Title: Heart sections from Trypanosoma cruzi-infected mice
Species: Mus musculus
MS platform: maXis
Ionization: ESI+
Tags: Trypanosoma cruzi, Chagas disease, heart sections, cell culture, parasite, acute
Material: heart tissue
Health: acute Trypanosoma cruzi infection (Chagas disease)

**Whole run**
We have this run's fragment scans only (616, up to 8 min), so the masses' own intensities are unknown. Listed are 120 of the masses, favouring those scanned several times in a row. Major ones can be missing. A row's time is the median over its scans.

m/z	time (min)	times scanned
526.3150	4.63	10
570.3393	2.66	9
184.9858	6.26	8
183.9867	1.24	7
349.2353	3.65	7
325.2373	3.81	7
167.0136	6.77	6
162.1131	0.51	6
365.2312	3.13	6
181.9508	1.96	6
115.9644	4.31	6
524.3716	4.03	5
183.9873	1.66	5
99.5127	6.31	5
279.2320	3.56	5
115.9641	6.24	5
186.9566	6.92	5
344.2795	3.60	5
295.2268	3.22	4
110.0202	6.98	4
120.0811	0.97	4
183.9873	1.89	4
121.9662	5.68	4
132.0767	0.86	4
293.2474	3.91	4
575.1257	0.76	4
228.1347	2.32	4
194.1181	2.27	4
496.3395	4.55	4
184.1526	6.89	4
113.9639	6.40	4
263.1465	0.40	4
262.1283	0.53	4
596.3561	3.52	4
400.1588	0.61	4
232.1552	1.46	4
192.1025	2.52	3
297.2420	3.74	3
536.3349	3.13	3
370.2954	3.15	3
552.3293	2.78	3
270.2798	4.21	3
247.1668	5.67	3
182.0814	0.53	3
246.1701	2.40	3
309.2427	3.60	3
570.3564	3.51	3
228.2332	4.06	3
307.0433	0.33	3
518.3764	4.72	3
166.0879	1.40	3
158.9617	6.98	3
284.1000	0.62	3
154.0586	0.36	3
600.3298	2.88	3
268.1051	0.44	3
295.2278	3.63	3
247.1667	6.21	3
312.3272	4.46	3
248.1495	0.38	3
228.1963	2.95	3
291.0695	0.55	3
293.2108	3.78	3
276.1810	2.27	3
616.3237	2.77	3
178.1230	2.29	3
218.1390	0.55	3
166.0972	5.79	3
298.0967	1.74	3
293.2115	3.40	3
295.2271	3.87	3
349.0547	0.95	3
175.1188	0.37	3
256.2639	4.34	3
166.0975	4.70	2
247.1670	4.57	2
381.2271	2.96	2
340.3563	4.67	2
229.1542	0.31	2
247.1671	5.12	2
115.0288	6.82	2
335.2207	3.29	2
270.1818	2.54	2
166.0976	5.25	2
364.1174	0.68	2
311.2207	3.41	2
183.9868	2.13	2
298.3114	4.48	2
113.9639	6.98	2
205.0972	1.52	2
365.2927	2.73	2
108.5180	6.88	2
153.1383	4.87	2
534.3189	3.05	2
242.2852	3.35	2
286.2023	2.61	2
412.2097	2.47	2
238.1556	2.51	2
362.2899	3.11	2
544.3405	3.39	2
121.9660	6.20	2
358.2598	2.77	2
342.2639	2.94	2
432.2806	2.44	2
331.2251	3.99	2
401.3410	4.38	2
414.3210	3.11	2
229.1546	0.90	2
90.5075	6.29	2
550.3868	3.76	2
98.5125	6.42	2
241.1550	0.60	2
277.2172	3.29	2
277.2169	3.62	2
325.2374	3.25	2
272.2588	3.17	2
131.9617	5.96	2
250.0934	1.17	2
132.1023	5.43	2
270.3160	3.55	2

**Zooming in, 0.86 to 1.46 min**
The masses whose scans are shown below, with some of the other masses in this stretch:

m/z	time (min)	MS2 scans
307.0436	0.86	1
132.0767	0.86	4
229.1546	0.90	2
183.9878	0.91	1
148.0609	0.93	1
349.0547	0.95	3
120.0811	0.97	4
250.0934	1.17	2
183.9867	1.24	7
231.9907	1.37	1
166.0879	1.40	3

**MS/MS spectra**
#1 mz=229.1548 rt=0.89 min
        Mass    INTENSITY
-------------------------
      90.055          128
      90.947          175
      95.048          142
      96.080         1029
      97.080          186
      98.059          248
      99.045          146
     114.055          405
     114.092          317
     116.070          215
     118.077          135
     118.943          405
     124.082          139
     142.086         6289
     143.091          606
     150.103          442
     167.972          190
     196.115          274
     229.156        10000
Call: [M]+ of C11H21N2O3; best candidate, uncertain: Tmap, CC(C(=O)N1CCCC1C(=O)[O-])[N+](C)(C)C.
Chance of each structure:
Tmap, CC(C(=O)N1CCCC1C(=O)[O-])[N+](C)(C)C as [M]+, p=65%
C[N+](C)(C)CCC(=O)N1CCCC1C(=O)O as [M]+ (in silico), p=3%
other, p=32%
Annotated peaks:
229.156 precursor
142.086 C7H12NO2+
114.092 C6H12NO+
114.055 C5H8NO2+
96.080 C6H10N+

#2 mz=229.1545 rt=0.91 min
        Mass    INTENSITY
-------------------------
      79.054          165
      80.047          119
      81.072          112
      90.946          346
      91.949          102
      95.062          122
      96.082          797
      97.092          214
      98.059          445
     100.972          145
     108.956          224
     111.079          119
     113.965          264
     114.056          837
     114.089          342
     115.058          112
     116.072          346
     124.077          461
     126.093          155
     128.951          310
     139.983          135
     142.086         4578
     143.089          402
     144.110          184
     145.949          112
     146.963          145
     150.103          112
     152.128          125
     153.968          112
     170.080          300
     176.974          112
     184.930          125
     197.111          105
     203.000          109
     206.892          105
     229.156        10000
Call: [M]+ of C11H21N2O3; best candidate, uncertain: Tmap, CC(C(=O)N1CCCC1C(=O)[O-])[N+](C)(C)C.
Chance of each structure:
Tmap, CC(C(=O)N1CCCC1C(=O)[O-])[N+](C)(C)C as [M]+, p=65%
C[N+](C)(C)CCC(=O)N1CCCC1C(=O)O as [M]+ (in silico), p=3%
other, p=32%
Annotated peaks:
229.156 precursor
170.080 C8H12NO3+
142.086 C7H12NO2+
124.077 C7H10NO+
116.072 C5H10NO2+
114.056 C5H8NO2+
98.059 C5H8NO+
96.082 C6H10N+

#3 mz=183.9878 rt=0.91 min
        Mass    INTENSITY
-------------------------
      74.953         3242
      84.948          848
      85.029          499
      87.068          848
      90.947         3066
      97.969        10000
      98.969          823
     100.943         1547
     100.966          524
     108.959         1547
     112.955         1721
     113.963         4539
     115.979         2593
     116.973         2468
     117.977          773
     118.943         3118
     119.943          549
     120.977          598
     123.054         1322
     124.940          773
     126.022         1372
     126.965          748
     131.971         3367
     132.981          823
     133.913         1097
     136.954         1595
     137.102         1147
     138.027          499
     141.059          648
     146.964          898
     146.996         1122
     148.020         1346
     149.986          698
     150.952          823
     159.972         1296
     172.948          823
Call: Reads as inorganic or metal-containing ion. This scan alone may not settle the call.

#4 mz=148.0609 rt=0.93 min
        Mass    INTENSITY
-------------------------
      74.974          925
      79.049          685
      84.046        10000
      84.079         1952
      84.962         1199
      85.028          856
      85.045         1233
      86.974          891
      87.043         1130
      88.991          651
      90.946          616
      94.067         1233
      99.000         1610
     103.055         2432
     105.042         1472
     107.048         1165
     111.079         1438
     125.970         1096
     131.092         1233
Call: C5H10NO4+; most likely C5H9NO4 as [M+H]+. No structure assigned. Much of the strong signal is not assigned to this ion.

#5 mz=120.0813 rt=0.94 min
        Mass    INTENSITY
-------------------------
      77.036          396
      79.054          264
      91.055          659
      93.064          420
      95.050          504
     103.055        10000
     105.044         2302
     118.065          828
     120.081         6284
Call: The ion is C8H10N+. This scan alone may not settle the call.
Annotated peaks:
120.081 precursor
103.055 C8H7+
91.055 C7H7+

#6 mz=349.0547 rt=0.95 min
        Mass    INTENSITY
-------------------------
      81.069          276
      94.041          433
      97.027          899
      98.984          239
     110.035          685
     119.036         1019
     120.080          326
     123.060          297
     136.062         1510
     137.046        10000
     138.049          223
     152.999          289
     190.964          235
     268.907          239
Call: [M+H]+ of C10H13N4O8P; best candidate, uncertain: Inosine-5'-monophosphate, O=c1nc[nH]c2c1ncn2C1OC(COP(=O)(O)O)C(O)C1O. Class: Purine nucleotides.
Chance of each structure for C10H13N4O8P [M+H]+:
Inosine-5'-monophosphate, O=c1nc[nH]c2c1ncn2C1OC(COP(=O)(O)O)C(O)C1O, p=64%
other, p=36%
Annotated peaks:
110.035 C4H4N3O+
97.027 C5H5O2+

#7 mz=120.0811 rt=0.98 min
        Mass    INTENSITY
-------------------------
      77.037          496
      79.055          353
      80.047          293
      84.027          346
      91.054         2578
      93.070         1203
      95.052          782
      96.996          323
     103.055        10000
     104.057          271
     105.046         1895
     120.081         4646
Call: The ion is C8H10N+. This scan alone may not settle the call.
Annotated peaks:
120.081 precursor
103.055 C8H7+
93.070 C7H9+
91.054 C7H7+

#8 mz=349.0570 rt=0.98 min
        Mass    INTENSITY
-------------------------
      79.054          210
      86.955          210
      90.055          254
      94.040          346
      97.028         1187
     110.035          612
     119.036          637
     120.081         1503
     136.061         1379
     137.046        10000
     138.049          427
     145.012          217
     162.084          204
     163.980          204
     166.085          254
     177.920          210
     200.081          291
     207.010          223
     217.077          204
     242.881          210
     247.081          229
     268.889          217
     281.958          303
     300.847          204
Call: [M+H]+ of C10H13N4O8P; best candidate, uncertain: Inosine-5'-monophosphate, O=c1nc[nH]c2c1ncn2C1OC(COP(=O)(O)O)C(O)C1O.
Chance of each structure for C10H13N4O8P [M+H]+:
Inosine-5'-monophosphate, O=c1nc[nH]c2c1ncn2C1OC(COP(=O)(O)O)C(O)C1O, p=63%
other, p=37%
Annotated peaks:
136.061 C4H10NO4+
120.081 C8H10N+
110.035 C4H4N3O+
97.028 C5H5O2+

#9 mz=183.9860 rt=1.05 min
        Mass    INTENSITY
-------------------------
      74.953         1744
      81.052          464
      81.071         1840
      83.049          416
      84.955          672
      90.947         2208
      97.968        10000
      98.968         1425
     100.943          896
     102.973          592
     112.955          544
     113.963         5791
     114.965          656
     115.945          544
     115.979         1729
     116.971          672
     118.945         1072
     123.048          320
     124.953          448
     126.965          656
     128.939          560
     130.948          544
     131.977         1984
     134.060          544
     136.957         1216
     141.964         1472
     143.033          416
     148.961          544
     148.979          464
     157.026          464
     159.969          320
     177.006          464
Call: Reads as inorganic or metal-containing ion.

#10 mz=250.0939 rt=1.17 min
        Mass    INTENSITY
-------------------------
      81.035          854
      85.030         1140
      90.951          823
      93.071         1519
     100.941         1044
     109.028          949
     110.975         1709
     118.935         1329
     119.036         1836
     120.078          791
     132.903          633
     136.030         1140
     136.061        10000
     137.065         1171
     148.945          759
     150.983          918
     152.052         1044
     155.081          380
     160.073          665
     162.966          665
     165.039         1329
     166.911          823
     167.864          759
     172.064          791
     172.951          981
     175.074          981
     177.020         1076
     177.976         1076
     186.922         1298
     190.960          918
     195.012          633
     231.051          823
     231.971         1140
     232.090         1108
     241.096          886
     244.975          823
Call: C10H12N5O3+; most likely C10H11N5O3 as [M+H]+. No structure assigned. This scan alone may not settle the call.
Annotated peaks:
165.039 C6H5N4O2+
136.061 C5H6N5+
119.036 C5H3N4+
109.028 C6H5O2+
93.071 C7H9+
85.030 C4H5O2+
81.035 C5H5O+

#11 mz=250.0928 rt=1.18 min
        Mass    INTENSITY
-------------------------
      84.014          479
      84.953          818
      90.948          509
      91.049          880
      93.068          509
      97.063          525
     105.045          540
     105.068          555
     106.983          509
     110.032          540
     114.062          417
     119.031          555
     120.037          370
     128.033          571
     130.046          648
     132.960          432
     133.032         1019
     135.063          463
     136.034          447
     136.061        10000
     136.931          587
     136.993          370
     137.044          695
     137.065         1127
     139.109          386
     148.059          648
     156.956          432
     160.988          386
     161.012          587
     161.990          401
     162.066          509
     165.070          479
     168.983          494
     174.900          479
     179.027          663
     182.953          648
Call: C10H12N5O3+; most likely C10H11N5O3 as [M+H]+. No structure assigned. This scan alone may not settle the call.
Annotated peaks:
162.066 C8H8N3O+
137.044 C5H5N4O+
136.061 C5H6N5+
105.045 C6H5N2+
91.049 C2H7N2O2+

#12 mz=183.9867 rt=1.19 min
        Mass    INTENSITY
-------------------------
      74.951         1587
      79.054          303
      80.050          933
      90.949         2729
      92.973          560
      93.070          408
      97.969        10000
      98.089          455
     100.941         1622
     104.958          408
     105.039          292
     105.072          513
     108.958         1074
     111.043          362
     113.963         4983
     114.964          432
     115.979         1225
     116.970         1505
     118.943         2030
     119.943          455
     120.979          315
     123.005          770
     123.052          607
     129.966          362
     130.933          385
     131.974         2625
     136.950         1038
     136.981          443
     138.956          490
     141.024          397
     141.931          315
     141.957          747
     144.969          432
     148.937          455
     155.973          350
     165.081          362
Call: Reads as inorganic or metal-containing ion.

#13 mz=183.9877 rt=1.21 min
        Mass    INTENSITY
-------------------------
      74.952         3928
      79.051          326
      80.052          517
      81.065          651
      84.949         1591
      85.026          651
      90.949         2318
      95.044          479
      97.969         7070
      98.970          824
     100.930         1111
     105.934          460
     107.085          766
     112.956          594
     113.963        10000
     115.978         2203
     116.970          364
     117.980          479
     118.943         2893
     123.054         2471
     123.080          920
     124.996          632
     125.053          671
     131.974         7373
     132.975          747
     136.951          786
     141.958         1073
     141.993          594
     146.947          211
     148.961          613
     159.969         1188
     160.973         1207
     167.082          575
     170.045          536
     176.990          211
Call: Reads as inorganic or metal-containing ion.

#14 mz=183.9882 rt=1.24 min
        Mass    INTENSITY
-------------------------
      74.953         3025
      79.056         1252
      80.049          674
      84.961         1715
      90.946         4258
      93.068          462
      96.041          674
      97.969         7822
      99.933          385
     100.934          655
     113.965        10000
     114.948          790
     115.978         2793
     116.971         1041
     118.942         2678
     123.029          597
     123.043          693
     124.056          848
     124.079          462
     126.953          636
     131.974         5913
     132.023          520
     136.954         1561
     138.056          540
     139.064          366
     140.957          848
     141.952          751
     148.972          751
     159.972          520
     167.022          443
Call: Reads as inorganic or metal-containing ion.

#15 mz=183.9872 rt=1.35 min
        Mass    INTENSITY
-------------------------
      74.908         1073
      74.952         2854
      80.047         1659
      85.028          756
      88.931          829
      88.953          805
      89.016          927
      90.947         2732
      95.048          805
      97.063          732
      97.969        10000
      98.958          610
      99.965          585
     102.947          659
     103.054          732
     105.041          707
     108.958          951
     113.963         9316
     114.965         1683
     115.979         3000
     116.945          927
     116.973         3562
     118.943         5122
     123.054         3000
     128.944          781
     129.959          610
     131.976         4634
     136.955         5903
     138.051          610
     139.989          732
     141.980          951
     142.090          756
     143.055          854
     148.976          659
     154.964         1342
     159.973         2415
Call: Reads as inorganic or metal-containing ion. This scan alone may not settle the call.

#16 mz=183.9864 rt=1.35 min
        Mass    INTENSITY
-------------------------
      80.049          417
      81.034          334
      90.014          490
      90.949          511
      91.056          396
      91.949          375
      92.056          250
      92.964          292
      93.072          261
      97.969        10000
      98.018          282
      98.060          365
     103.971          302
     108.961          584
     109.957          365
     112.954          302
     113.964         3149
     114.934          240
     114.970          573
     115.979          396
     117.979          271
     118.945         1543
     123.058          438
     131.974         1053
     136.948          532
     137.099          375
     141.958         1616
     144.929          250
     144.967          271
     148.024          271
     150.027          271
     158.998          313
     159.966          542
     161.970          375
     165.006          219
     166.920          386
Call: Reads as inorganic or metal-containing ion. This scan alone may not settle the call.

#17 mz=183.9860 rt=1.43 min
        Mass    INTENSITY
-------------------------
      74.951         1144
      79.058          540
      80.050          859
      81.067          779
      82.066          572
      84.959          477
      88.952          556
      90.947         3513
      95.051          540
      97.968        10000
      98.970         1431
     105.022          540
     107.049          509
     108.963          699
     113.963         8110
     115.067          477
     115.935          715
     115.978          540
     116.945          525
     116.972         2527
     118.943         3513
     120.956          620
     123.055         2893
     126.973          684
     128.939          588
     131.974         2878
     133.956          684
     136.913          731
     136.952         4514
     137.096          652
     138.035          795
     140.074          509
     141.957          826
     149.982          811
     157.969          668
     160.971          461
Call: Reads as inorganic or metal-containing ion. This scan alone may not settle the call.

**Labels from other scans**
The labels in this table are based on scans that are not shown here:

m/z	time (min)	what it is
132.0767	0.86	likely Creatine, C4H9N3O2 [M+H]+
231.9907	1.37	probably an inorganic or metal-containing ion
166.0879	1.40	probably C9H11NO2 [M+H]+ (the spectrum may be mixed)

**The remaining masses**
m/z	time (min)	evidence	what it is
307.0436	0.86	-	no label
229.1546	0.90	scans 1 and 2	tentatively Tmap, C11H21N2O3 [M]+
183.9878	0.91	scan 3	probably an inorganic or metal-containing ion
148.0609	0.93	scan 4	probably C5H9NO4 [M+H]+ (the spectrum may be mixed)
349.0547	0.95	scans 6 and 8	tentatively Inosine-5'-monophosphate, C10H13N4O8P [M+H]+
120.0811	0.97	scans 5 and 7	probably C8H10N+
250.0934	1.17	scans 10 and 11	probably C10H11N5O3 [M+H]+
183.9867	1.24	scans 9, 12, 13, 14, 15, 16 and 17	probably an inorganic or metal-containing ion